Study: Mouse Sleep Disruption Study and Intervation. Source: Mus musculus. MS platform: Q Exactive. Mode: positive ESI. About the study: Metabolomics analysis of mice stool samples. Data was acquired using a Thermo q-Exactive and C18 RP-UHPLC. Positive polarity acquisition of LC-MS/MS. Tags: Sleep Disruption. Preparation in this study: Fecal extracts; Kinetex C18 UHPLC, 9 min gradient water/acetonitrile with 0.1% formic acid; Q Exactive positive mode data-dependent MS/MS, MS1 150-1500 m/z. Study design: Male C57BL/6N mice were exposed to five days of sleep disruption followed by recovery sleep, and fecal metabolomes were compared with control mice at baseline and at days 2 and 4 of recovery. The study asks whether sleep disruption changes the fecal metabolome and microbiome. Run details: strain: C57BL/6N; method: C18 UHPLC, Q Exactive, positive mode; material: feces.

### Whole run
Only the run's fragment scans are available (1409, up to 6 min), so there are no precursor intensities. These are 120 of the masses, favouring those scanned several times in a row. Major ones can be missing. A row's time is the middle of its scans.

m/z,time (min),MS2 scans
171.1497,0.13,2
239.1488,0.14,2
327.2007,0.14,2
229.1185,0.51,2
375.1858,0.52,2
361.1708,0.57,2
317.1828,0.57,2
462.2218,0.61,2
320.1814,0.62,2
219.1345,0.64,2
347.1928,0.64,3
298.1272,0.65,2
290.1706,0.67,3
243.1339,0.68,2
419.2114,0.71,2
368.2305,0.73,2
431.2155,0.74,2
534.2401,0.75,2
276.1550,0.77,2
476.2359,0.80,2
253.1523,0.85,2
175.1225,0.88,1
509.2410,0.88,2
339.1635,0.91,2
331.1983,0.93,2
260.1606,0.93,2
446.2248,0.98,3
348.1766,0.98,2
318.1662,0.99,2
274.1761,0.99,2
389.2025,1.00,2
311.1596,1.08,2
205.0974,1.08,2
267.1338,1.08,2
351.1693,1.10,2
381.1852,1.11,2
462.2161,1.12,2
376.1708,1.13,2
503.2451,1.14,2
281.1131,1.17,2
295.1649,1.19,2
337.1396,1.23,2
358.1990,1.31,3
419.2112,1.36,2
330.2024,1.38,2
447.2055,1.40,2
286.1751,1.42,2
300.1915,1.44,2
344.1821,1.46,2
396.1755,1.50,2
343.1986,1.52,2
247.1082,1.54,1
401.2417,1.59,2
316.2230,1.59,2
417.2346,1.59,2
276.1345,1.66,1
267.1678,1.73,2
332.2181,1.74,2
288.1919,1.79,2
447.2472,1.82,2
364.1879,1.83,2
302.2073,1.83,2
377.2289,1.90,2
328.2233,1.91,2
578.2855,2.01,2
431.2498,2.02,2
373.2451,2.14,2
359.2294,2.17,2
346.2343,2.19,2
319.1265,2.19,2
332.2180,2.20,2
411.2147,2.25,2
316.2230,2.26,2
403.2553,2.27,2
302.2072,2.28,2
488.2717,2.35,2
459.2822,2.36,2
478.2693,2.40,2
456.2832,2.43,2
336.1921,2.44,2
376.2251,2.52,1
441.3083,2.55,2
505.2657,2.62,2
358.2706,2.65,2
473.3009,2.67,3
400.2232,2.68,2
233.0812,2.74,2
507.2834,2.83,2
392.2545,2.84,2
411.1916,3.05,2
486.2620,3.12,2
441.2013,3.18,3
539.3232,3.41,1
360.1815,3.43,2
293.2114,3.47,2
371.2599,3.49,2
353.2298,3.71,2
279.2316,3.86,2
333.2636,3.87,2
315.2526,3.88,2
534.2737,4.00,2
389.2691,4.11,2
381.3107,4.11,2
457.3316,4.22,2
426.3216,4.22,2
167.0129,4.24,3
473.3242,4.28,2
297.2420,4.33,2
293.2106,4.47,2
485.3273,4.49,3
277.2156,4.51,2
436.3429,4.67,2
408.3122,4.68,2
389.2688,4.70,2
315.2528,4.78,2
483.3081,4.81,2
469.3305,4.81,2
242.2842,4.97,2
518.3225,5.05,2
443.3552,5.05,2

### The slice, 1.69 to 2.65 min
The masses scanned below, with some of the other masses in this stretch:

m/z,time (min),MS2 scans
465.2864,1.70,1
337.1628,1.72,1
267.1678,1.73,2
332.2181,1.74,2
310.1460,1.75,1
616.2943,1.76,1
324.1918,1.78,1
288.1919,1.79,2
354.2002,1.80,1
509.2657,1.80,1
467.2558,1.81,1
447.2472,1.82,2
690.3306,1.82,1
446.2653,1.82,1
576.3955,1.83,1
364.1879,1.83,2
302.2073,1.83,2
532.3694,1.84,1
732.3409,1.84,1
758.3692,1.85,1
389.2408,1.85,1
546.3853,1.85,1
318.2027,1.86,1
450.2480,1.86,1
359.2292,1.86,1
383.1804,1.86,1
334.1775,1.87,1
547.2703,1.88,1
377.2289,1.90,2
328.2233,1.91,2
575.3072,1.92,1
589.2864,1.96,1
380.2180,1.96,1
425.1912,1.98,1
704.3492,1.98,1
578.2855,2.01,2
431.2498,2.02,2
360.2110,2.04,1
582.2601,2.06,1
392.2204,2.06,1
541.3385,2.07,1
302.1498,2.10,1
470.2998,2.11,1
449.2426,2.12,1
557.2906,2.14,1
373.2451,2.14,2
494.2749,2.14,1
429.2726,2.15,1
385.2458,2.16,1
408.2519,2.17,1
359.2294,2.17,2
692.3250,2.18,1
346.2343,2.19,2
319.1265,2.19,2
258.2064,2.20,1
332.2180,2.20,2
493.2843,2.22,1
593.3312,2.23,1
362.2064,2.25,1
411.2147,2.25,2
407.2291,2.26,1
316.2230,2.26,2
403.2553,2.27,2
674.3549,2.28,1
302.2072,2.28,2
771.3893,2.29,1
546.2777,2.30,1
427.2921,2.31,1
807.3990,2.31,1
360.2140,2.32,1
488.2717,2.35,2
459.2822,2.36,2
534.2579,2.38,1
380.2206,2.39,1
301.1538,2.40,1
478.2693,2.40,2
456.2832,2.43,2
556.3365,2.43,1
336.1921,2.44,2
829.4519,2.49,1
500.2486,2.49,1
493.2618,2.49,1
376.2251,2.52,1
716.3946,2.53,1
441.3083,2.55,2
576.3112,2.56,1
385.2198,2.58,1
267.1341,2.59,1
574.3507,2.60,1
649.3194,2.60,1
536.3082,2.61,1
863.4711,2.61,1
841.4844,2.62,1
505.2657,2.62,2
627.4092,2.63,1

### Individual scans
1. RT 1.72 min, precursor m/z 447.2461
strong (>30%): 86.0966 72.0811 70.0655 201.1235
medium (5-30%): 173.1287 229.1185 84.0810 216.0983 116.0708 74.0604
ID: Ion C19H35N4O8+, likely [M+H]+ of C19H34N4O8; structure open.
Peak assignments: 229.1185 C10H17N2O4+ | 216.0983 C8H14N3O4+ | 201.1235 C9H17N2O3+ | 173.1287 C8H17N2O2+ | 116.0708 C5H10NO2+ | 86.0966 C5H12N+ | 84.0810 C5H10N+ | 74.0604 C3H8NO+ | 72.0811 C4H10N+ | 70.0655 C4H8N+

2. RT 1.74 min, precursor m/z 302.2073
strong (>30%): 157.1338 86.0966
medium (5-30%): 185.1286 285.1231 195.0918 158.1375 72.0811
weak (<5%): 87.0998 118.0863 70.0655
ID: Tentatively Ala-Ile-Val, CCC(C)C(NC(=O)C(C)N)C(=O)NC(C(=O)O)C(C)C or a related isomer (C14H27N3O4, [M+H]+).
Peak assignments: 185.1286 C9H17N2O2+ (loss of C5H11NO2) | 157.1338 C8H17N2O+ (loss of C6H11NO3) | 118.0863 C5H12NO2+ (loss of C9H16N2O2) | 86.0966 C5H12N+ | 72.0811 C4H10N+

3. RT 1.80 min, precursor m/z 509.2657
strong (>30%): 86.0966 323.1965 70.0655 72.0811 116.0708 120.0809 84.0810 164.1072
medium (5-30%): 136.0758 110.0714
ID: Small ions: 116.0708 C5H10NO2+, 86.0966 C5H12N+, 84.0810 C5H10N+, 72.0811 C4H10N+, 70.0655 C4H8N+. Ranked ion formulas (unconfirmed): C29H37N2O6+ 0.11. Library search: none.

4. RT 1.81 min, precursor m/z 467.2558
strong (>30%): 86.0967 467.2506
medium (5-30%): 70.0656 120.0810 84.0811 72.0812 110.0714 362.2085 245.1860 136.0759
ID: Small ions: 86.0967 C5H12N+, 84.0811 C5H10N+, 72.0812 C4H10N+, 70.0656 C4H8N+. No confident formula. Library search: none.

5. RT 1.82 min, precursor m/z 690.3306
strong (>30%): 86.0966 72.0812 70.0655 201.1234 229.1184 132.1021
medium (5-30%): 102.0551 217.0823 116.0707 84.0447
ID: Ion C28H48N7O13+, likely [M+H]+ of C28H47N7O13; structure open.
Peak assignments: 201.1234 C9H17N2O3+ | 132.1021 C6H14NO2+ | 116.0707 C5H10NO2+ | 102.0551 C4H8NO2+ | 86.0966 C5H12N+ | 84.0447 C4H6NO+ | 72.0812 C4H10N+ | 70.0655 C4H8N+

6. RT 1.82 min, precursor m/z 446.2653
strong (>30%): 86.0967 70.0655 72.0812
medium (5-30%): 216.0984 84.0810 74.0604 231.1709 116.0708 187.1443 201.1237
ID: Small ions: 116.0708 C5H10NO2+, 86.0967 C5H12N+, 84.0810 C5H10N+, 74.0604 C3H8NO+, 72.0812 C4H10N+, 70.0655 C4H8N+. Ranked ion formulas (unconfirmed): C24H36N3O5+ 0.17. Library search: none.

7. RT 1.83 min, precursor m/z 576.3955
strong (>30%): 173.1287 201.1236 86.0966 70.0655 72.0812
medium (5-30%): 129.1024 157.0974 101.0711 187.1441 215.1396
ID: Small ions: 101.0711 C4H9N2O+, 86.0966 C5H12N+, 72.0812 C4H10N+, 70.0655 C4H8N+. No confident formula. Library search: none.

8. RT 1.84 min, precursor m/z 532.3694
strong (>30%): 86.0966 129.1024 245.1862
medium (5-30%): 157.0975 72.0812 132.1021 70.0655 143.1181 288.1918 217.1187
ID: Small ions: 86.0966 C5H12N+, 72.0812 C4H10N+, 70.0655 C4H8N+. No confident formula. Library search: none.

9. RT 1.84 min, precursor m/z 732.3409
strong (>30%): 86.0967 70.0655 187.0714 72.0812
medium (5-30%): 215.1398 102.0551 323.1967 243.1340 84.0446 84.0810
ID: Small ions: 102.0551 C4H8NO2+, 86.0967 C5H12N+, 84.0810 C5H10N+, 84.0446 C4H6NO+, 72.0812 C4H10N+, 70.0655 C4H8N+. No confident formula. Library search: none.

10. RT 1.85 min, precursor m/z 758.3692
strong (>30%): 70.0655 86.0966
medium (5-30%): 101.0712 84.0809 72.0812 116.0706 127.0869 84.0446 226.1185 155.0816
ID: Small ions: 116.0706 C5H10NO2+, 101.0712 C4H9N2O+, 86.0966 C5H12N+, 84.0809 C5H10N+, 84.0446 C4H6NO+, 72.0812 C4H10N+, 70.0655 C4H8N+. No confident formula. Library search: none.

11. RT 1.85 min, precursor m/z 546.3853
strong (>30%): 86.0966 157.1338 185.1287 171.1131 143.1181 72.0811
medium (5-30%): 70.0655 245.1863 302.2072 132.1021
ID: Small ions: 86.0966 C5H12N+, 72.0811 C4H10N+, 70.0655 C4H8N+. No confident formula. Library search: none.

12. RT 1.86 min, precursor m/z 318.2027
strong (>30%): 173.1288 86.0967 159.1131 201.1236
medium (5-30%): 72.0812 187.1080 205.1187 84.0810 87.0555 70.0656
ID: Ion C14H28N3O5+, likely [M+H]+ of C14H27N3O5; structure open. Class: Carboxylic acids and derivatives.
Peak assignments: 205.1187 C8H17N2O4+ (loss of C6H11NO) | 201.1236 C9H17N2O3+ (loss of C5H11NO2) | 187.1080 C8H15N2O3+ (loss of C6H13NO2) | 173.1288 C8H17N2O2+ (loss of C6H11NO3) | 159.1131 C7H15N2O2+ (loss of C7H13NO3) | 87.0555 C3H7N2O+ | 86.0967 C5H12N+ | 84.0810 C5H10N+ | 72.0812 C4H10N+ | 70.0656 C4H8N+
Structure candidates for C14H27N3O5 [M+H]+, most likely first: Ser-Val-Ile, CCC(C)C(NC(=O)C(NC(=O)C(N)CO)C(C)C)C(=O)O 20% | Ser-Val-Leu, CC(C)CC(NC(=O)C(NC(=O)C(N)CO)C(C)C)C(=O)O 15% | Ser-Leu-Val, CC(C)CC(NC(=O)C(N)CO)C(=O)NC(C(=O)O)C(C)C 7% | not listed 58%

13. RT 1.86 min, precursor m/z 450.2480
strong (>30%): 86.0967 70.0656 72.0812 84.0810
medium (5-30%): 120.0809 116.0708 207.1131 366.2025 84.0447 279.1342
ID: Ion formula probably C20H32N7O5+. This spectrum alone may not be enough to confirm it.
Peak assignments: 279.1342 C14H19N2O4+ (loss of C6H13N5O) | 207.1131 C11H15N2O2+ | 116.0708 C5H10NO2+ | 86.0967 C5H12N+ | 84.0810 C5H10N+ | 84.0447 C4H6NO+ | 72.0812 C4H10N+ | 70.0656 C4H8N+
Structure candidates for C20H31N7O5 [M+H]+, most likely first: Arg-Gln-Phe, NC(=O)CCC(NC(=O)C(N)CCCN=C(N)N)C(=O)NC(Cc1ccccc1)C(=O)O 39% | not listed 61%

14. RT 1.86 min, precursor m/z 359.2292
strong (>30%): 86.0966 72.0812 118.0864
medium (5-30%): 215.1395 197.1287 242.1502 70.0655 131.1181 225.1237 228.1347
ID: Tentatively Ile-Gln-Val, CCC(C)C(N)C(=O)NC(CCC(N)=O)C(=O)NC(C(=O)O)C(C)C or a related isomer (C16H30N4O5, [M+H]+). Class: Carboxylic acids and derivatives.
Peak assignments: 242.1502 C11H20N3O3+ (loss of C5H11NO2) | 228.1347 C10H18N3O3+ (loss of C6H13NO2) | 225.1237 C11H17N2O3+ (loss of C5H14N2O2) | 215.1395 C10H19N2O3+ (loss of C6H12N2O2) | 197.1287 C10H17N2O2+ (loss of C6H14N2O3) | 131.1181 C6H15N2O+ | 118.0864 C5H12NO2+ | 86.0966 C5H12N+ | 72.0812 C4H10N+ | 70.0655 C4H8N+
Structure candidates for C16H30N4O5 [M+H]+, most likely first: Ile-Gln-Val, CCC(C)C(N)C(=O)NC(CCC(N)=O)C(=O)NC(C(=O)O)C(C)C 38% | Leu-Gln-Val, CC(C)CC(N)C(=O)NC(CCC(N)=O)C(=O)NC(C(=O)O)C(C)C 11% | not listed 51%

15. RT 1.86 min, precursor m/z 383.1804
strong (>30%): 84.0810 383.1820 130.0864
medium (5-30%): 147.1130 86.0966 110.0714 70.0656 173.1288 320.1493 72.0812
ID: Ion formula probably C18H27N2O7+.
Peak assignments: 383.1820 C18H27N2O7+ (precursor) | 320.1493 C17H22NO5+ (loss of CH5NO2) | 173.1288 C8H17N2O2+ | 147.1130 C6H15N2O2+ | 130.0864 C6H12NO2+ | 86.0966 C5H12N+ | 84.0810 C5H10N+ | 72.0812 C4H10N+ | 70.0656 C4H8N+

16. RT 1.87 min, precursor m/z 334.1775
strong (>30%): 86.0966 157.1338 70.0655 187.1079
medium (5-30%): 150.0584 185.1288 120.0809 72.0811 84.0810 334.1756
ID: Ion formula probably C17H24N3O4+.
Peak assignments: 334.1756 C17H24N3O4+ (precursor) | 187.1079 C8H15N2O3+ (loss of C9H9NO) | 185.1288 C9H17N2O2+ (loss of C8H7NO2) | 157.1338 C8H17N2O+ (loss of C9H7NO3) | 86.0966 C5H12N+ | 84.0810 C5H10N+ | 72.0811 C4H10N+ | 70.0655 C4H8N+

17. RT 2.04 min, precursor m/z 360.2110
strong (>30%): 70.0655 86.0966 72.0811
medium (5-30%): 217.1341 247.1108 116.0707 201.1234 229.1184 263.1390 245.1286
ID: Small ions: 116.0707 C5H10NO2+, 86.0966 C5H12N+, 72.0811 C4H10N+, 70.0655 C4H8N+. No confident formula. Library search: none.

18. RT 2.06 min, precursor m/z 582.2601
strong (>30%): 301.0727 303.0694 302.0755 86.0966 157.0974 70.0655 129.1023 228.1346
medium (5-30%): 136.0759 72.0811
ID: Small ions: 86.0966 C5H12N+, 72.0811 C4H10N+, 70.0655 C4H8N+. No confident formula. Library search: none.

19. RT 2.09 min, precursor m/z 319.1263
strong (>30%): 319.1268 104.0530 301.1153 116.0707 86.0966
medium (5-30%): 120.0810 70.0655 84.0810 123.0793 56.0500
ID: Mass differences fit H2O to 301.1153. Small ions: 116.0707 C5H10NO2+, 86.0966 C5H12N+, 84.0810 C5H10N+, 70.0655 C4H8N+, 56.0500 C3H6N+. No confident formula. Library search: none.

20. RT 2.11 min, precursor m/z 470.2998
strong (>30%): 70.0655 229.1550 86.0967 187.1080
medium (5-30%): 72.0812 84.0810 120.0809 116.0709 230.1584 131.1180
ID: Tentatively CCC(C)C(NC(=O)C1CCCN1C(=O)C(CCC(N)=O)NC(=O)C(N)CC(C)C)C(=O)O or a related isomer (C22H39N5O6, [M+H]+).
Peak assignments: 229.1550 C11H21N2O3+ | 187.1080 C8H15N2O3+ | 131.1180 C6H15N2O+ | 116.0709 C5H10NO2+ | 86.0967 C5H12N+ | 84.0810 C5H10N+ | 72.0812 C4H10N+ | 70.0655 C4H8N+

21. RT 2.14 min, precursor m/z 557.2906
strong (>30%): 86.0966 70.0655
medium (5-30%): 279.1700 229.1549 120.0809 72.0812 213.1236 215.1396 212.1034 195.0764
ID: Ion formula probably C24H41N6O9+.
Peak assignments: 279.1700 C15H23N2O3+ | 229.1549 C11H21N2O3+ | 215.1396 C10H19N2O3+ | 213.1236 C10H17N2O3+ | 212.1034 C9H14N3O3+ | 195.0764 C9H11N2O3+ | 86.0966 C5H12N+ | 72.0812 C4H10N+ | 70.0655 C4H8N+

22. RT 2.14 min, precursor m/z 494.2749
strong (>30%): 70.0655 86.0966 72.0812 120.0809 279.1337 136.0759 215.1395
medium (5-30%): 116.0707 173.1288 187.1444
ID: Small ions: 116.0707 C5H10NO2+, 86.0966 C5H12N+, 72.0812 C4H10N+, 70.0655 C4H8N+. No confident formula. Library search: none.

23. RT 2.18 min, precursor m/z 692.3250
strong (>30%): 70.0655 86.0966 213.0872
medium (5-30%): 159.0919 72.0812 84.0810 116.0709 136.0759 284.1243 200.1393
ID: Small ions: 159.0919 C10H11N2+, 116.0709 C5H10NO2+, 86.0966 C5H12N+, 84.0810 C5H10N+, 72.0812 C4H10N+, 70.0655 C4H8N+. No confident formula. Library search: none.

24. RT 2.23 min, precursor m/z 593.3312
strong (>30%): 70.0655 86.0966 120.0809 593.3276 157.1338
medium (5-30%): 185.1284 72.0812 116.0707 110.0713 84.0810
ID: Ion formula probably C26H46N6NaO8+. This ion alone may not settle the call.
Peak assignments: 593.3276 C26H46N6NaO8+ (precursor) | 185.1284 C9H17N2O2+ | 157.1338 C8H17N2O+ | 116.0707 C5H10NO2+ | 110.0713 C5H8N3+ | 86.0966 C5H12N+ | 84.0810 C5H10N+ | 72.0812 C4H10N+ | 70.0655 C4H8N+

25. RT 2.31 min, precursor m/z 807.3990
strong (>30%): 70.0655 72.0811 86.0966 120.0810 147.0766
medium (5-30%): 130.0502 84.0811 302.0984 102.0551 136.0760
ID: Ion formula probably C38H56N8NaO10+. This ion alone may not settle the call.
Peak assignments: 147.0766 C5H11N2O3+ | 136.0760 C8H10NO+ | 130.0502 C5H8NO3+ | 102.0551 C4H8NO2+ | 86.0966 C5H12N+ | 84.0811 C5H10N+ | 72.0811 C4H10N+ | 70.0655 C4H8N+

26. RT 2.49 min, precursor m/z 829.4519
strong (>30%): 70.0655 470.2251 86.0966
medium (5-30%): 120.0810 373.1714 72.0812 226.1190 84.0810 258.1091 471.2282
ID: Small ions: 86.0966 C5H12N+, 84.0810 C5H10N+, 72.0812 C4H10N+, 70.0655 C4H8N+. No confident formula. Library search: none.

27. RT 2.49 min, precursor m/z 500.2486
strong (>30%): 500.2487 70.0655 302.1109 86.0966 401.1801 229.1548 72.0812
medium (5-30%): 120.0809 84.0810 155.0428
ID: Ion C23H35N5NaO6+, likely [M+Na]+ of C23H35N5O6; structure open. This ion alone may not settle the call.
Peak assignments: 500.2487 C23H35N5NaO6+ (precursor) | 229.1548 C11H21N2O3+ | 155.0428 C4H8N2NaO3+ | 86.0966 C5H12N+ | 84.0810 C5H10N+ | 72.0812 C4H10N+ | 70.0655 C4H8N+

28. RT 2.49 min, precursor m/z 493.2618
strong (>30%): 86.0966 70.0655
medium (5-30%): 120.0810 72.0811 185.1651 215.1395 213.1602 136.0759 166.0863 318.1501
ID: Ion formula probably C22H38N4NaO7+. This ion alone may not settle the call.
Peak assignments: 213.1602 C11H21N2O2+ | 185.1651 C10H21N2O+ | 166.0863 C9H12NO2+ | 136.0759 C8H10NO+ | 86.0966 C5H12N+ | 72.0811 C4H10N+ | 70.0655 C4H8N+

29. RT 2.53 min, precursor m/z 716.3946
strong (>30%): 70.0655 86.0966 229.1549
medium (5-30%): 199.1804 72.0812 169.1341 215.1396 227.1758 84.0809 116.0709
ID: Small ions: 116.0709 C5H10NO2+, 86.0966 C5H12N+, 84.0809 C5H10N+, 72.0812 C4H10N+, 70.0655 C4H8N+. No confident formula. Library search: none.

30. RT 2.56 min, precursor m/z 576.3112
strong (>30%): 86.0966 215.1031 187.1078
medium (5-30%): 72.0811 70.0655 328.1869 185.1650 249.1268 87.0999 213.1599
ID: Small ions: 86.0966 C5H12N+, 72.0811 C4H10N+, 70.0655 C4H8N+. No confident formula. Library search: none.

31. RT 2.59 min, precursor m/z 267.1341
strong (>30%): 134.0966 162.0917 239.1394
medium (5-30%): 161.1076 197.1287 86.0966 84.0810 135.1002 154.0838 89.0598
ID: Ion C13H19N2O4+, likely [M+H]+ of C13H18N2O4; structure open.
Peak assignments: 239.1394 C12H19N2O3+ (loss of CO) | 197.1287 C10H17N2O2+ (loss of C3H2O2) | 162.0917 C10H12NO+ (loss of C3H7NO3) | 161.1076 C10H13N2+ (loss of C3H6O4) | 134.0966 C9H12N+ (loss of C4H7NO4) | 89.0598 C4H9O2+ (loss of C9H10N2O2) | 86.0966 C5H12N+ (loss of C8H7NO4) | 84.0810 C5H10N+ (loss of C8H9NO4)
Structure candidates for C13H18N2O4 [M+H]+, most likely first: CC(=O)NC(CCCCn1cccc1C=O)C(=O)O (in silico) 19% | not listed 81%

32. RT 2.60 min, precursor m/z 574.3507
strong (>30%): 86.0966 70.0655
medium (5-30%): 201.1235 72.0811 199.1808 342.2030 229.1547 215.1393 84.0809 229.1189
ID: Small ions: 86.0966 C5H12N+, 84.0809 C5H10N+, 72.0811 C4H10N+, 70.0655 C4H8N+. No confident formula. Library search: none.

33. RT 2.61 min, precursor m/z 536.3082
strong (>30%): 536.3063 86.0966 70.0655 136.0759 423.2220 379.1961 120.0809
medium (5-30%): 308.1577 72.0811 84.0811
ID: Ion formula probably C26H42N5O7+. A better scan would help confirm this.
Peak assignments: 536.3063 C26H42N5O7+ (precursor) | 423.2220 C20H31N4O6+ (loss of C6H11NO) | 379.1961 C18H27N4O5+ (loss of C8H15NO2) | 308.1577 C10H22N5O6+ | 136.0759 C8H10NO+ | 86.0966 C5H12N+ | 84.0811 C5H10N+ | 72.0811 C4H10N+ | 70.0655 C4H8N+

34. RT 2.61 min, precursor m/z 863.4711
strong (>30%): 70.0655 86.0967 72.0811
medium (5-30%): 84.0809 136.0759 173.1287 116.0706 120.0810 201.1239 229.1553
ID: Small ions: 116.0706 C5H10NO2+, 86.0967 C5H12N+, 84.0809 C5H10N+, 72.0811 C4H10N+, 70.0655 C4H8N+. No confident formula. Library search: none.

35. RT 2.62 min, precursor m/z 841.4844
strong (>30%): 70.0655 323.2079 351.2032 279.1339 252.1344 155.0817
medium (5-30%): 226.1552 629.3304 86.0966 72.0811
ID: Ion C42H65N8O10+, likely [M+H]+ of C42H64N8O10; structure open.
Peak assignments: 252.1344 C12H18N3O3+ | 226.1552 C11H20N3O2+ | 155.0817 C7H11N2O2+ | 86.0966 C5H12N+ | 72.0811 C4H10N+ | 70.0655 C4H8N+

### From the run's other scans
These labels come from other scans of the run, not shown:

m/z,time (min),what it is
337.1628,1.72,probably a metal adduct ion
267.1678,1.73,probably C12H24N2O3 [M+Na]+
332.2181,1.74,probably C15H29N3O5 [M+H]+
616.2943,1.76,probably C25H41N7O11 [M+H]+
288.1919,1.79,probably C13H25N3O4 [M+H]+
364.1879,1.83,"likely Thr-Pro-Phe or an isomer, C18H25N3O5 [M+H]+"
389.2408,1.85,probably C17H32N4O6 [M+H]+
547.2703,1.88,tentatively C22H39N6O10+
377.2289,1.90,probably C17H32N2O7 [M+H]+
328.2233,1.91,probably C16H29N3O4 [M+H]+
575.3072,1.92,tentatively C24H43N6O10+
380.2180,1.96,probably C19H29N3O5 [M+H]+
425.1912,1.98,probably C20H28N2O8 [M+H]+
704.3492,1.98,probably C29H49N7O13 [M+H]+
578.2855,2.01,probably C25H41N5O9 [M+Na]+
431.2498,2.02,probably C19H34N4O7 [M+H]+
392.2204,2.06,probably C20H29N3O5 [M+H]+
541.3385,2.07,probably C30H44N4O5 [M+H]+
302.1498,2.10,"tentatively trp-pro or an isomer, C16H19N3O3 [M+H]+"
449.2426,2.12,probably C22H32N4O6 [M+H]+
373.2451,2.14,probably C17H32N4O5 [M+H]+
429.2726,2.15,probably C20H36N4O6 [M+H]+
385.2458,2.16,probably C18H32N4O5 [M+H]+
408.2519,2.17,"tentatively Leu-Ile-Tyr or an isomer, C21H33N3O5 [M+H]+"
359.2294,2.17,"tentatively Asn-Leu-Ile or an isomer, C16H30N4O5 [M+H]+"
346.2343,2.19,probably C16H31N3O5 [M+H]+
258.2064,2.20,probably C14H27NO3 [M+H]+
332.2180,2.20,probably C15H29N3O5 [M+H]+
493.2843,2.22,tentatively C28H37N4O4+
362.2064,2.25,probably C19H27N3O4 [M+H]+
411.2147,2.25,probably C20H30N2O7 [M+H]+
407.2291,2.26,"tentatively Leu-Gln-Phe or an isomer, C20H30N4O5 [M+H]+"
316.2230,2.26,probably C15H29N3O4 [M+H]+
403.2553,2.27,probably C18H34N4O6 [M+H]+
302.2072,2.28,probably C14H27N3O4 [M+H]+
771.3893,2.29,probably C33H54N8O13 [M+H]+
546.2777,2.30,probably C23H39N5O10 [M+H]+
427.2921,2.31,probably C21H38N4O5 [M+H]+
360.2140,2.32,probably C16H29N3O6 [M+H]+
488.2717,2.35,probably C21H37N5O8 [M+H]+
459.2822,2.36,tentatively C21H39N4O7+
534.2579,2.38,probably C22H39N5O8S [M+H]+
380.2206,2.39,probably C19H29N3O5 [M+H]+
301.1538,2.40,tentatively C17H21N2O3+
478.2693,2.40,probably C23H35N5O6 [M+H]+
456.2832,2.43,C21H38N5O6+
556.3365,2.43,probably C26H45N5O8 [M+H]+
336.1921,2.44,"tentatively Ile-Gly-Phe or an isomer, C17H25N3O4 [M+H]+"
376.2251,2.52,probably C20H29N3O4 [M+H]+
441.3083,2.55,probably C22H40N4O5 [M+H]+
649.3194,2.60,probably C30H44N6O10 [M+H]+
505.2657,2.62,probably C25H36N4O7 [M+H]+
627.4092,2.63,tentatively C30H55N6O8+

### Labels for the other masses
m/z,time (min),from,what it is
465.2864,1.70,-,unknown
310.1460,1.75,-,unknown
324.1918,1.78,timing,probably [M+Na]+ of the molecule that gives 302.2073 (tentatively Ala-Ile-Val or an isomer)
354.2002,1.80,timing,probably [M+Na]+ of the molecule that gives 332.2181 (C15H29N3O5)
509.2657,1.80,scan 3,unknown
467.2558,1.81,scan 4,unknown
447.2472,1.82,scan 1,probably C19H34N4O8 [M+H]+
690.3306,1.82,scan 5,probably C28H47N7O13 [M+H]+
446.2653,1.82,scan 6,unknown
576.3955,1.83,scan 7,unknown
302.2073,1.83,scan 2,"tentatively Ala-Ile-Val or an isomer, C14H27N3O4 [M+H]+"
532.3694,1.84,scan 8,unknown
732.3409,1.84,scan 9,unknown
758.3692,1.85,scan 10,unknown
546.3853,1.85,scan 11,unknown
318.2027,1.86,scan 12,probably C14H27N3O5 [M+H]+
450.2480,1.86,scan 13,tentatively C20H32N7O5+
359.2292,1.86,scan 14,"tentatively Ile-Gln-Val or an isomer, C16H30N4O5 [M+H]+"
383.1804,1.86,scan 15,tentatively C18H27N2O7+
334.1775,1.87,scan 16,tentatively C17H24N3O4+
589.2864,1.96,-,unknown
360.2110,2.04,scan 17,unknown
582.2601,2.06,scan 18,unknown
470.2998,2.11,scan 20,"tentatively CCC(C)C(NC(=O)C1CCCN1C(=O)C(CCC(N)=O)NC(=O)C(N)CC(C)C)C(=O)O or an isomer, C22H39N5O6 [M+H]+"
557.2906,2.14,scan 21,tentatively C24H41N6O9+
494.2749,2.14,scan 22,unknown
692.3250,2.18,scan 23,unknown
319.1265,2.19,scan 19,unknown
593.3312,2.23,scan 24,tentatively C26H46N6NaO8+
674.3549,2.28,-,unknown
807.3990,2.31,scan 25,tentatively C38H56N8NaO10+
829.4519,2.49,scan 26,unknown
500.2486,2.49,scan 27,probably C23H35N5O6 [M+Na]+
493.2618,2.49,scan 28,tentatively C22H38N4NaO7+
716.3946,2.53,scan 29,unknown
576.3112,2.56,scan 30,unknown
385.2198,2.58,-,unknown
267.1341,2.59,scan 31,probably C13H18N2O4 [M+H]+
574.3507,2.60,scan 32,unknown
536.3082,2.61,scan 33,tentatively C26H42N5O7+
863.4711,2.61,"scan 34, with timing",probably [M+Na]+ of the molecule that gives 841.4844 (C42H64N8O10)
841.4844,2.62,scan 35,probably C42H64N8O10 [M+H]+

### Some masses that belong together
- At 1.74 min, 2 masses probably come from one molecule, C15H29N3O5: 332.2181 [M+H]+ and 354.2002 [M+Na]+.
- At 1.83 min, 2 masses probably come from one molecule, tentatively Ala-Ile-Val or an isomer (C14H27N3O4): 302.2073 [M+H]+ and 324.1918 [M+Na]+.
- At 2.62 min, 2 masses probably come from one molecule, C42H64N8O10: 841.4844 [M+H]+ and 863.4711 [M+Na]+.